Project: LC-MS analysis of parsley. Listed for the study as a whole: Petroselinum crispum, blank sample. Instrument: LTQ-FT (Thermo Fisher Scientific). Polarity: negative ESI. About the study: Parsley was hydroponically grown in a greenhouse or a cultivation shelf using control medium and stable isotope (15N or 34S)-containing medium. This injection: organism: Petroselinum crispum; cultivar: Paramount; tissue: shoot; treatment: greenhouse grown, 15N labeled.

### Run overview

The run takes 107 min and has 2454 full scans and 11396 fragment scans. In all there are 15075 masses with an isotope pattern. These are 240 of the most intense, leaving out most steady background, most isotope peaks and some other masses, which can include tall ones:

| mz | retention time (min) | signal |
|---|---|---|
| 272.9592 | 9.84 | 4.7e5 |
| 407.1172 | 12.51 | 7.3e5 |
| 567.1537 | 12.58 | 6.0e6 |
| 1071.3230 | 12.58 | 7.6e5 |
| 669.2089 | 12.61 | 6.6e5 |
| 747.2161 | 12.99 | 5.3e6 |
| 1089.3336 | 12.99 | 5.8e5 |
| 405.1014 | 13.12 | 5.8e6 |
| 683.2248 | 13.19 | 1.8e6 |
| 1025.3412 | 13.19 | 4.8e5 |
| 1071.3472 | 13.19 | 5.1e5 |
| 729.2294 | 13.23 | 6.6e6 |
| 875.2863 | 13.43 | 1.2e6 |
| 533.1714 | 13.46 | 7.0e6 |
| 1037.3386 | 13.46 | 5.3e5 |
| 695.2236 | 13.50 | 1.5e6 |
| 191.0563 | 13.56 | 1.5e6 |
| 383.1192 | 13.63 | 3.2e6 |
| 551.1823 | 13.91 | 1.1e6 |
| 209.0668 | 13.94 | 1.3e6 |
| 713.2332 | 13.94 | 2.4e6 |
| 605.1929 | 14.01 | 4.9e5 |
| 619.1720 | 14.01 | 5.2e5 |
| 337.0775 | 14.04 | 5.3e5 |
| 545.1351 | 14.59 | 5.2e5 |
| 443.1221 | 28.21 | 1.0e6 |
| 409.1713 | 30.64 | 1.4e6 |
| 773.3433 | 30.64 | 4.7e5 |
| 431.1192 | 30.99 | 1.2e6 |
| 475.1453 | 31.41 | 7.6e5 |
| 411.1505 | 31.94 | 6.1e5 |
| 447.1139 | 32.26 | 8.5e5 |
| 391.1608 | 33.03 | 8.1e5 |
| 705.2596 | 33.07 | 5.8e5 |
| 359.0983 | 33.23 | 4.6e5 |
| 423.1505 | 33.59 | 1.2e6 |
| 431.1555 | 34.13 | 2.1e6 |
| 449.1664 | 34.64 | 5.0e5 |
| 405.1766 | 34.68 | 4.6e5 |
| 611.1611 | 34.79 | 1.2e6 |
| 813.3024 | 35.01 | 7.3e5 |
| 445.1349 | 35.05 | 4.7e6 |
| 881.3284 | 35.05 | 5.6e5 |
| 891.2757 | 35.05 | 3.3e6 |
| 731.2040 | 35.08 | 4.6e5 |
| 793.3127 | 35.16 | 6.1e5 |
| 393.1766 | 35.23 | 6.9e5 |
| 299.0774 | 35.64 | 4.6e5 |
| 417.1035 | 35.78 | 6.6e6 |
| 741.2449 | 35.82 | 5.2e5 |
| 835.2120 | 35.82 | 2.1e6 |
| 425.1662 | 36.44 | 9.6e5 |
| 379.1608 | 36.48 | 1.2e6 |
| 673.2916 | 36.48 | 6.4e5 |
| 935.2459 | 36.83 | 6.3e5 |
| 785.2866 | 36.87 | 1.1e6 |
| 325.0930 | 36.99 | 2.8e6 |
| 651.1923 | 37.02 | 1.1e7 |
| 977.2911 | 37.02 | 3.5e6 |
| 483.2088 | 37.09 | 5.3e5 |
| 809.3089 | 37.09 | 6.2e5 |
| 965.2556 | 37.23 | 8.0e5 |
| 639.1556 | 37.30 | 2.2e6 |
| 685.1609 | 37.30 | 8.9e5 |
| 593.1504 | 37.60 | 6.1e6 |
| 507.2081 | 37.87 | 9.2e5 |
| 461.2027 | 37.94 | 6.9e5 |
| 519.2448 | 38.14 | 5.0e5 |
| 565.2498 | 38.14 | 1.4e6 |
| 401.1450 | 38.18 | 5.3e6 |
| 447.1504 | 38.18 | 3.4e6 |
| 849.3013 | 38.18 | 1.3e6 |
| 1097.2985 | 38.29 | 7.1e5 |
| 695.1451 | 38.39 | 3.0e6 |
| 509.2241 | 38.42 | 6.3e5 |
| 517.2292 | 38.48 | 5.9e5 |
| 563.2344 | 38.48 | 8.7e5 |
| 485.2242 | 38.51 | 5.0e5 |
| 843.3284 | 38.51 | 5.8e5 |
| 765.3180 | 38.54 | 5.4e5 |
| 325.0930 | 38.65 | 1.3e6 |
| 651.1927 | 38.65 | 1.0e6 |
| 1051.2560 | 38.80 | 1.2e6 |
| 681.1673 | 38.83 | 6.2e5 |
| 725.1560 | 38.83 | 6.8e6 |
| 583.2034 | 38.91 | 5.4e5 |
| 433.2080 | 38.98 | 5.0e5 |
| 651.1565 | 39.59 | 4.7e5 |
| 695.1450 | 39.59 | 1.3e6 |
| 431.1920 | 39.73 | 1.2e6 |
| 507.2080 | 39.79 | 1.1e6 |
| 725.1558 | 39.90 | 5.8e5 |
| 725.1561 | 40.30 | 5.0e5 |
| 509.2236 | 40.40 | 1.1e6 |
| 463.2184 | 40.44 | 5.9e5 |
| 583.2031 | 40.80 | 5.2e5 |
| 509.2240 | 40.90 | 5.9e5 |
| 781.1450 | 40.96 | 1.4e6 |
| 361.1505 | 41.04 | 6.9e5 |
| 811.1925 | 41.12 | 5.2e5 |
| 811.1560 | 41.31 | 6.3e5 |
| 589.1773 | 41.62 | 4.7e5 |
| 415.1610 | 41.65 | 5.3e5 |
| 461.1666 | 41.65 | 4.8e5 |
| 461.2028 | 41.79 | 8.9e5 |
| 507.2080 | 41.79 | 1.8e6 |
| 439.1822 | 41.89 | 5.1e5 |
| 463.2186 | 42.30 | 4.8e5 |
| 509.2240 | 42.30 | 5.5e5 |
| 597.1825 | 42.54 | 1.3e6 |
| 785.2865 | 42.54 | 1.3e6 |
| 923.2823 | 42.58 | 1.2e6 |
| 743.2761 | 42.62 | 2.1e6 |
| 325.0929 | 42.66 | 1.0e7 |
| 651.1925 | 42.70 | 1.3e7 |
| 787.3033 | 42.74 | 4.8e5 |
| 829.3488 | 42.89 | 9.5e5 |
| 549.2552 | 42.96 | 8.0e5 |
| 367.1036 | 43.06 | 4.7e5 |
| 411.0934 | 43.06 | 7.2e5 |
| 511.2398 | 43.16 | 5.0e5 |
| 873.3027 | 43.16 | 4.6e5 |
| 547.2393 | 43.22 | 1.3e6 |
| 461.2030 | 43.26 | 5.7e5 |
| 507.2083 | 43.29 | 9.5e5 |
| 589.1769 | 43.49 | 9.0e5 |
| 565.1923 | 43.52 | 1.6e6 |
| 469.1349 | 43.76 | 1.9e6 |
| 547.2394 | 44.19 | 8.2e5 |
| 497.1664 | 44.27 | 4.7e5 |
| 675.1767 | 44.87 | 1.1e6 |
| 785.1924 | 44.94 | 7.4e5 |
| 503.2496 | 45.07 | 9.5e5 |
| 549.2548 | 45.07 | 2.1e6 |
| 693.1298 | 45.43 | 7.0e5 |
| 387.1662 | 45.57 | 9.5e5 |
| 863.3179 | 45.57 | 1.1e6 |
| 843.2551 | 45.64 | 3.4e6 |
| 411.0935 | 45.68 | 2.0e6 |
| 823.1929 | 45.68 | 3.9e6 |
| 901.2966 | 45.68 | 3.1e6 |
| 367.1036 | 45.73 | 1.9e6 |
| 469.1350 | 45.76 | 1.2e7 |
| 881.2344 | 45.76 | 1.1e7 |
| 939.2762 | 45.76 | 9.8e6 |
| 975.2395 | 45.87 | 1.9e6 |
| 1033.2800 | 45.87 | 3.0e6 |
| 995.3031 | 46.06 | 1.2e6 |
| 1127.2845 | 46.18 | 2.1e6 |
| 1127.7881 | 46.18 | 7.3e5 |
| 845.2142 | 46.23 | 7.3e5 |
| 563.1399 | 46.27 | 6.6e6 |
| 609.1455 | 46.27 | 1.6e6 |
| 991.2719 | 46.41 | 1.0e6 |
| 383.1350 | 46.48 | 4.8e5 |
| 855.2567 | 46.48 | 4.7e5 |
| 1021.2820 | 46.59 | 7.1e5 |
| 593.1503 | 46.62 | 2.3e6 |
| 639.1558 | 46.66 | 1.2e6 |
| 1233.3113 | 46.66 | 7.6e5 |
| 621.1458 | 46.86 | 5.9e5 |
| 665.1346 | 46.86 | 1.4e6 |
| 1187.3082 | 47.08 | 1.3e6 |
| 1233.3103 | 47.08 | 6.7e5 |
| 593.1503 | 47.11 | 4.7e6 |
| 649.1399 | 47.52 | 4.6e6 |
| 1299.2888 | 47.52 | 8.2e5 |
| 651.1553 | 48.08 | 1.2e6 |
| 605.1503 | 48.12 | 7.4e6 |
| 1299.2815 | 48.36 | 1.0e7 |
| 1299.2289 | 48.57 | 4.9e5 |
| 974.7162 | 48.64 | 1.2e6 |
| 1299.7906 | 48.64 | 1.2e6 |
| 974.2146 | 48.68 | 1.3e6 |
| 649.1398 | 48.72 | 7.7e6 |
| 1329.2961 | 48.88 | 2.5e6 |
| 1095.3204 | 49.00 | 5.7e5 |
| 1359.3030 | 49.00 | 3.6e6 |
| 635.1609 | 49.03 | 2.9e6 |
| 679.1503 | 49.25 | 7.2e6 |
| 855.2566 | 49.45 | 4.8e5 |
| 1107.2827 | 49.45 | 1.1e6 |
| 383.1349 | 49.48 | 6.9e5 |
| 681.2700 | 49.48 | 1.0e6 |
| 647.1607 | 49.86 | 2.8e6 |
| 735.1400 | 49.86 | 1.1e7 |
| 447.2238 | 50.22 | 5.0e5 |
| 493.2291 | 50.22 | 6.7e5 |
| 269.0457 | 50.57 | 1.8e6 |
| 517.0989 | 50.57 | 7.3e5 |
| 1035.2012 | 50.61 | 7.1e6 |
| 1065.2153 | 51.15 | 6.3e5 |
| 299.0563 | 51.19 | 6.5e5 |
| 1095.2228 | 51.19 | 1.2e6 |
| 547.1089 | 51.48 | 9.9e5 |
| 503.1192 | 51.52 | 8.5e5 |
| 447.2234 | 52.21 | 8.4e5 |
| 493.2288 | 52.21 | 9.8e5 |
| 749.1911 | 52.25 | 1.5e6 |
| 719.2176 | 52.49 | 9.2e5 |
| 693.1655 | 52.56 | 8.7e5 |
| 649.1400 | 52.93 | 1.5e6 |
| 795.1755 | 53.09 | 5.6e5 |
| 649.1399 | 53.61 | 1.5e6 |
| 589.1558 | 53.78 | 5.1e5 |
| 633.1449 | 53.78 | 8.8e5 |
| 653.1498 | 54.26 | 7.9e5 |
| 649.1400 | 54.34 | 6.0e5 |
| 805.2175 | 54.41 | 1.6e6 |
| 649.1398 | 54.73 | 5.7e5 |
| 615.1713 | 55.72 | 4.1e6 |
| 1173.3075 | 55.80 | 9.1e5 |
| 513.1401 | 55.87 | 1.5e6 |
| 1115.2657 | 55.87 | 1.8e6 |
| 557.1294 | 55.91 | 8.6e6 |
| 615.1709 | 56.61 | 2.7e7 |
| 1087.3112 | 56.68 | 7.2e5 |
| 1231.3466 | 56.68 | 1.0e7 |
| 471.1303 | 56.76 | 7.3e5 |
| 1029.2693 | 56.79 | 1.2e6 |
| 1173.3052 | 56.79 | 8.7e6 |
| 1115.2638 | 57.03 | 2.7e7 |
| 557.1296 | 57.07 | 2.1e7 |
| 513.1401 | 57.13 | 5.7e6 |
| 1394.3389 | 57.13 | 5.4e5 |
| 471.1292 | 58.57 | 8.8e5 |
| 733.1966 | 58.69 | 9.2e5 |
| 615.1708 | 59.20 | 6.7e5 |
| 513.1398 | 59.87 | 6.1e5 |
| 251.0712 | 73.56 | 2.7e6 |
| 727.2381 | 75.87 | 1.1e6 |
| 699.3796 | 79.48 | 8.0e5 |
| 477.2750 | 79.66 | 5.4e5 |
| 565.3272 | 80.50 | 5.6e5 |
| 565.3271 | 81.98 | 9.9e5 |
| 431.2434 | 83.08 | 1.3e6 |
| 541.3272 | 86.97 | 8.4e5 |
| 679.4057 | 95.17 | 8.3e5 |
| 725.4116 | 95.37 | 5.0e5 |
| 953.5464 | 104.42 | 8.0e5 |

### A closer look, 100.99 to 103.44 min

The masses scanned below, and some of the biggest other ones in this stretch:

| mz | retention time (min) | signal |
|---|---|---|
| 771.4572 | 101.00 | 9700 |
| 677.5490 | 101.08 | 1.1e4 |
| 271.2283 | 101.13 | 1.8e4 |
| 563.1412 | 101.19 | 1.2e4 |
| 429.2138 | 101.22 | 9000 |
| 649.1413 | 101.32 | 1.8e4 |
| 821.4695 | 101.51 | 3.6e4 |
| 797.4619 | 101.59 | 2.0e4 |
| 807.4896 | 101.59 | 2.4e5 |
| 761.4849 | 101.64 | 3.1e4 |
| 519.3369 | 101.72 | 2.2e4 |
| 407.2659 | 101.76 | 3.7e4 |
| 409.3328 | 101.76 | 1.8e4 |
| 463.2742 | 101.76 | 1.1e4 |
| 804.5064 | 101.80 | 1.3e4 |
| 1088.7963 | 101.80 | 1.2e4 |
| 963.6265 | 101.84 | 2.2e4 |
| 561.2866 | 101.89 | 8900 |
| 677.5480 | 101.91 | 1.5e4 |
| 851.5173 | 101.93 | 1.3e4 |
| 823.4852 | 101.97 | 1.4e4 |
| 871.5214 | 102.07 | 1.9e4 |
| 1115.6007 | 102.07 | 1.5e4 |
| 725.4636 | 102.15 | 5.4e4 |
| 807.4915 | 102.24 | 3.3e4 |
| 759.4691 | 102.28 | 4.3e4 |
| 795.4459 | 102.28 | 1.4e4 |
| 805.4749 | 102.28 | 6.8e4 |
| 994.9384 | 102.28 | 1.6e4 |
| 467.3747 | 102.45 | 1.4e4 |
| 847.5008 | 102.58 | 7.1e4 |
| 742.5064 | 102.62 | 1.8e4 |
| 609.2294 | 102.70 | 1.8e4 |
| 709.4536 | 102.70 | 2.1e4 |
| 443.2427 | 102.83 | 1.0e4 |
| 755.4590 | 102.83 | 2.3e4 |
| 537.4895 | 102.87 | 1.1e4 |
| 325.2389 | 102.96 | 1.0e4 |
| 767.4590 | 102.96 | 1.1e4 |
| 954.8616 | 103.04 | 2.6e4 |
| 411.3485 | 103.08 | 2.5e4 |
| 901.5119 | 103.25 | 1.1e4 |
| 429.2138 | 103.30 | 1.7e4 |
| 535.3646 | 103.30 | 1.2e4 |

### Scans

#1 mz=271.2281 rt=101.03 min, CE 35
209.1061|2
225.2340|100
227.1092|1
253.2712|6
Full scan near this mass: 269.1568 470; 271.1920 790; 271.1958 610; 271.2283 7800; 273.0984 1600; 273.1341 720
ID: Best ion formula, uncertain: C16H31O3-. Much of the strong signal is not assigned to this ion.

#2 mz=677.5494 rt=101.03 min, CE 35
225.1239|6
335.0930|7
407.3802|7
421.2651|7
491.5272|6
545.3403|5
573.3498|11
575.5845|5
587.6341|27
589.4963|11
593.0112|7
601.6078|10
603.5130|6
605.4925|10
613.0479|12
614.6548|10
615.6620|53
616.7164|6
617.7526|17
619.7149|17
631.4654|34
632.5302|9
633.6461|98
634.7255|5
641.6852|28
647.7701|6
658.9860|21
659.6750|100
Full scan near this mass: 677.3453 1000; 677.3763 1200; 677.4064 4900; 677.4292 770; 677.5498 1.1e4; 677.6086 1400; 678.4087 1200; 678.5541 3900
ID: Reads as inorganic or metal-containing ion. Confidence 0.65.

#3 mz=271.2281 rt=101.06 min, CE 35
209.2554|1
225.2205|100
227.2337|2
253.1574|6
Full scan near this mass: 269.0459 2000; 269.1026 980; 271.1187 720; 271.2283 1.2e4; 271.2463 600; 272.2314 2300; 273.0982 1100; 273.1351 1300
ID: The ion is C16H31O3-. A better scan would help confirm this.

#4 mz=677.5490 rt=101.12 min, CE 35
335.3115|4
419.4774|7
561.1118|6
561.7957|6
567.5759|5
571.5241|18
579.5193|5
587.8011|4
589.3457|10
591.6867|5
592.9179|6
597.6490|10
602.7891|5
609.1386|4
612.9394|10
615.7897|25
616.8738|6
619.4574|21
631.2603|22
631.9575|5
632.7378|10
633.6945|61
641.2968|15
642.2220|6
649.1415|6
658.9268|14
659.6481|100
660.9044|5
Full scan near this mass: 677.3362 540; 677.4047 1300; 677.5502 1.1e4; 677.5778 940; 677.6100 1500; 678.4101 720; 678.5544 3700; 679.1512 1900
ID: Reads as inorganic or metal-containing ion. Confidence 0.65.

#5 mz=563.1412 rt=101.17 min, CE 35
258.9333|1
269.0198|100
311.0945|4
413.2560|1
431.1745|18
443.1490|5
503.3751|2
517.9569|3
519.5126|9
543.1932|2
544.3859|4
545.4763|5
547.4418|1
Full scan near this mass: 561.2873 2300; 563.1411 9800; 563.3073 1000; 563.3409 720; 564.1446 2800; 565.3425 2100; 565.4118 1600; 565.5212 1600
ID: The ion is C26H27O14-. A better scan would help confirm this. Much of the strong signal is not assigned to this ion.

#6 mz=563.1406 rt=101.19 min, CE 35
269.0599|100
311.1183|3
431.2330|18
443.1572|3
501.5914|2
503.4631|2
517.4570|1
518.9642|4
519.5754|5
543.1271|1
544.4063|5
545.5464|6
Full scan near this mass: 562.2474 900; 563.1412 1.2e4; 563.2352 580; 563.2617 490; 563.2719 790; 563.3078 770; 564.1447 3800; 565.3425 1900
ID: Best ion formula, uncertain: C26H27O14-. A better scan would help confirm this. Confidence 0.70.
Candidates for C26H28O14 [M-H]-, with the chance of each: Apiin, O=c1cc(-c2ccc(O)cc2)oc2cc(OC3OC(CO)C(O)C(O)C3OC3OCC(O)(CO)C3O)cc(O)c12: 0.11; none of these: 0.89

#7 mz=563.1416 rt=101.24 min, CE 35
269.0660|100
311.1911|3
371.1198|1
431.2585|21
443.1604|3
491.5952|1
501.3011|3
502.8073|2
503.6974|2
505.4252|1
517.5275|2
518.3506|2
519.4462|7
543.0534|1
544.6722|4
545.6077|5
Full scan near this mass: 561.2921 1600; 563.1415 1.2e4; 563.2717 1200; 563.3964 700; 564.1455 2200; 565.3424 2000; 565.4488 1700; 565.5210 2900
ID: Best ion formula, uncertain: C26H27O14-. A better scan would help confirm this. Confidence 0.70.
Candidates for C26H28O14 [M-H]-, with the chance of each: Apiin, O=c1cc(-c2ccc(O)cc2)oc2cc(OC3OC(CO)C(O)C(O)C3OC3OCC(O)(CO)C3O)cc(O)c12: 0.11; none of these: 0.89

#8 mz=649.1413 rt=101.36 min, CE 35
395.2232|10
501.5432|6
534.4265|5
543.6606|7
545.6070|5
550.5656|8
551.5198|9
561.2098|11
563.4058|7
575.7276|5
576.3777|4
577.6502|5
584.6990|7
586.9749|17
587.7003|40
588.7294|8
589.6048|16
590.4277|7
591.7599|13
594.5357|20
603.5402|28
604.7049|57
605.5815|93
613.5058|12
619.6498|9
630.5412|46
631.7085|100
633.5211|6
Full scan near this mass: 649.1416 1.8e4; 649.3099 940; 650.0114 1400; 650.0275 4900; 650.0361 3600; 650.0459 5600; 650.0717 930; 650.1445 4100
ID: Reads as inorganic or metal-containing ion. Confidence 0.65.

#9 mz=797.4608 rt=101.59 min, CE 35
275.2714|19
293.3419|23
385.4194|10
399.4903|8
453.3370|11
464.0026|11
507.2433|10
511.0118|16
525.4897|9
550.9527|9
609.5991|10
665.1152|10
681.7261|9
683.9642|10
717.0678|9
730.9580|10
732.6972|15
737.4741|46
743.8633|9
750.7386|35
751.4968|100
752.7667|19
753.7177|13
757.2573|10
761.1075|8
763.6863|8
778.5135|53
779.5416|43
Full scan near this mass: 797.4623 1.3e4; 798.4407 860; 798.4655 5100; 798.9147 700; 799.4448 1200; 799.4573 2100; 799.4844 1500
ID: Best ion formula, uncertain: C42H70O12P-. Much of the strong signal is not assigned to this ion.

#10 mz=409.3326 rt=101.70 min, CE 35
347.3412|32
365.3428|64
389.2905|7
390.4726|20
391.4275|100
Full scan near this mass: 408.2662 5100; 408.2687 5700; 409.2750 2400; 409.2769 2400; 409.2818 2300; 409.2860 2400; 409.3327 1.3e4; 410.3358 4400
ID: Precursor loses CO2 to 365.3428. Best ion formula, uncertain: C25H45O4-. Much of the strong signal is not assigned to this ion.

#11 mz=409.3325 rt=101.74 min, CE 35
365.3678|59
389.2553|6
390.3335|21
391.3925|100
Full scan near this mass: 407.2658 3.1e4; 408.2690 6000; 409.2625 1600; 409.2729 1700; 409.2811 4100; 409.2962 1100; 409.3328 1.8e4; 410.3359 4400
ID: Best ion formula, uncertain: C25H45O4-. A better scan would help confirm this. Much of the strong signal is not assigned to this ion.

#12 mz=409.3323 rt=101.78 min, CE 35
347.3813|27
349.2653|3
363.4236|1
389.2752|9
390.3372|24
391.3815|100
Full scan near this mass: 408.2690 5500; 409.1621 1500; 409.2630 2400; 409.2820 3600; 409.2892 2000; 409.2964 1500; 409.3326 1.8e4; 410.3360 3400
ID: Best ion formula, uncertain: C25H45O4-. A better scan would help confirm this. Much of the strong signal is not assigned to this ion.

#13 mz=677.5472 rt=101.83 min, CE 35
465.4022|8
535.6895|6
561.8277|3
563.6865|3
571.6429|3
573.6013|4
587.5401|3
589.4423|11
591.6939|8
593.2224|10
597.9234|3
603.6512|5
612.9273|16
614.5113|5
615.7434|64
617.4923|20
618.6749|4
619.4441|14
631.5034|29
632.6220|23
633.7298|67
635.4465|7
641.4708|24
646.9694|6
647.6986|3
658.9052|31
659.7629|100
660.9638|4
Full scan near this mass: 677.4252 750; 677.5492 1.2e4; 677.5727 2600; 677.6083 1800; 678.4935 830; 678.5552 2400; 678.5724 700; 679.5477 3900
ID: Reads as inorganic or metal-containing ion. Confidence 0.65.

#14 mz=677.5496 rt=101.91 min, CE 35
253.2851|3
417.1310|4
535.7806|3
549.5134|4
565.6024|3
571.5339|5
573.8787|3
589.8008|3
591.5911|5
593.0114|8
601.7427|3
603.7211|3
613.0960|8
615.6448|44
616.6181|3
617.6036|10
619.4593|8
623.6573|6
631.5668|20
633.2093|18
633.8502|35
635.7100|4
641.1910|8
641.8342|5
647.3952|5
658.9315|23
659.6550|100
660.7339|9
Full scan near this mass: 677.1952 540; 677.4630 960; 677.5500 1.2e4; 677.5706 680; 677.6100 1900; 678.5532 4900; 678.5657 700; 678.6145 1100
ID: Reads as inorganic or metal-containing ion. Confidence 0.65.

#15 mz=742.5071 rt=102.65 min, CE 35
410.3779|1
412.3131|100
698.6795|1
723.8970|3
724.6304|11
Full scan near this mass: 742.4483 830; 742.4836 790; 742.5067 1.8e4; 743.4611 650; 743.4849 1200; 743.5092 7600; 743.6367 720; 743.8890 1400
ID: Ranked ion formulas (unconfirmed): C47H68NO6-, score 0.09.

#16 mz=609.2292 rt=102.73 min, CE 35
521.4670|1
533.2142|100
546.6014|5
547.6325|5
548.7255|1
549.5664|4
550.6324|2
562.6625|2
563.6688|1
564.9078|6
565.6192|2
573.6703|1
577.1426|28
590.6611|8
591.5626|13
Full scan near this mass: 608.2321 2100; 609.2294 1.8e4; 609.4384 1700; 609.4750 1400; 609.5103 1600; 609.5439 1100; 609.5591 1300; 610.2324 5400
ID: Ranked ion formulas (unconfirmed): C28H37N2O13-, score 0.11.

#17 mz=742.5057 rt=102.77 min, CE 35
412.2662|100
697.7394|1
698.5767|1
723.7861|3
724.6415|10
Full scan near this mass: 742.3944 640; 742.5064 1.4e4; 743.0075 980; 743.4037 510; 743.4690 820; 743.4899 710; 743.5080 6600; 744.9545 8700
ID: Ranked ion formulas (unconfirmed): C47H68NO6-, score 0.48.

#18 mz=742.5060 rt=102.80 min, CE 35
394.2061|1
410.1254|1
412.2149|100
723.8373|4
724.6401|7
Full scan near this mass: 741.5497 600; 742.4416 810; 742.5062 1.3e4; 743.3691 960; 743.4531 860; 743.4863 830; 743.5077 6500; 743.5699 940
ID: Ranked ion formulas (unconfirmed): C47H68NO6-, score 0.46.

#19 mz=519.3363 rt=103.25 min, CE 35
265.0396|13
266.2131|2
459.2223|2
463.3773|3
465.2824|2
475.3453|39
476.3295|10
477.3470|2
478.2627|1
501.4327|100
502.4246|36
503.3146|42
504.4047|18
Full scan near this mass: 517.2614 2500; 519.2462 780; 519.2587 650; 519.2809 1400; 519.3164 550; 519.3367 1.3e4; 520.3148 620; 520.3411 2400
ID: Precursor loses HNCO to 476.3295, CO2 to 475.3453.

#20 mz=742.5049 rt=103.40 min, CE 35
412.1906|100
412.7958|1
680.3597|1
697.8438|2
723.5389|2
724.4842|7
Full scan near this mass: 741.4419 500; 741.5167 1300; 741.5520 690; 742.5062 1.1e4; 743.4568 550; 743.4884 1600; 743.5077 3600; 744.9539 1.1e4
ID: Ranked ion formulas (unconfirmed): C47H68NO6-, score 0.44; C40H73NO9P-, score 0.08.

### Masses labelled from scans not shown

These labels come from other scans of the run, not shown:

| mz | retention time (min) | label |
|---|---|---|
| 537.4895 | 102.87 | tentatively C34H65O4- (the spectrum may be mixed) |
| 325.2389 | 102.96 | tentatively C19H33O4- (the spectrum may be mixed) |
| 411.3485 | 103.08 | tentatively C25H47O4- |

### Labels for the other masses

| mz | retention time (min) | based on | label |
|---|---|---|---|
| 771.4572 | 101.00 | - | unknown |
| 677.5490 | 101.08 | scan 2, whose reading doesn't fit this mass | unknown |
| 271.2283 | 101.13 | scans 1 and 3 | tentatively C16H31O3- (the spectrum may be mixed) |
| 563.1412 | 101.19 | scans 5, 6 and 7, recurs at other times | probably C26H27O14- (the spectrum may be mixed) (perhaps background, or a peak's tail) |
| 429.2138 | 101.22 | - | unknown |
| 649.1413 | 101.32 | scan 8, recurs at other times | probably an inorganic or metal-containing ion (perhaps background, or a peak's tail) |
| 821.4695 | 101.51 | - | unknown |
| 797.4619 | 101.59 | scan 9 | tentatively C42H70O12P- (the spectrum may be mixed) |
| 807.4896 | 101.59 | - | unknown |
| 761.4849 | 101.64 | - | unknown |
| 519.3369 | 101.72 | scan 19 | unknown |
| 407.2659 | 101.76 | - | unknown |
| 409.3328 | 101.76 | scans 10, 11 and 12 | tentatively C25H45O4- (the spectrum may be mixed) |
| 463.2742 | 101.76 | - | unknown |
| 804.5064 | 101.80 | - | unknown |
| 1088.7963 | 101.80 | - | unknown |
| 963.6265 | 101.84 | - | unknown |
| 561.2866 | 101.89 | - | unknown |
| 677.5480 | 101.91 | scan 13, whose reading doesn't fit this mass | unknown |
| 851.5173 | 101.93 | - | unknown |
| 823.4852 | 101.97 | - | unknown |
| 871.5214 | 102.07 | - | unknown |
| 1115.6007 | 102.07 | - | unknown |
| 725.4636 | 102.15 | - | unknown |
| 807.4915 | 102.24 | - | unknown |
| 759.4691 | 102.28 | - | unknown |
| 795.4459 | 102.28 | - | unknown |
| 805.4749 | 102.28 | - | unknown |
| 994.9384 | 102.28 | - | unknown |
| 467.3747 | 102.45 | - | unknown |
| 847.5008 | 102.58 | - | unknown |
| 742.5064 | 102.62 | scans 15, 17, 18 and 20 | unknown |
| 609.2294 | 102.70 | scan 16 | unknown |
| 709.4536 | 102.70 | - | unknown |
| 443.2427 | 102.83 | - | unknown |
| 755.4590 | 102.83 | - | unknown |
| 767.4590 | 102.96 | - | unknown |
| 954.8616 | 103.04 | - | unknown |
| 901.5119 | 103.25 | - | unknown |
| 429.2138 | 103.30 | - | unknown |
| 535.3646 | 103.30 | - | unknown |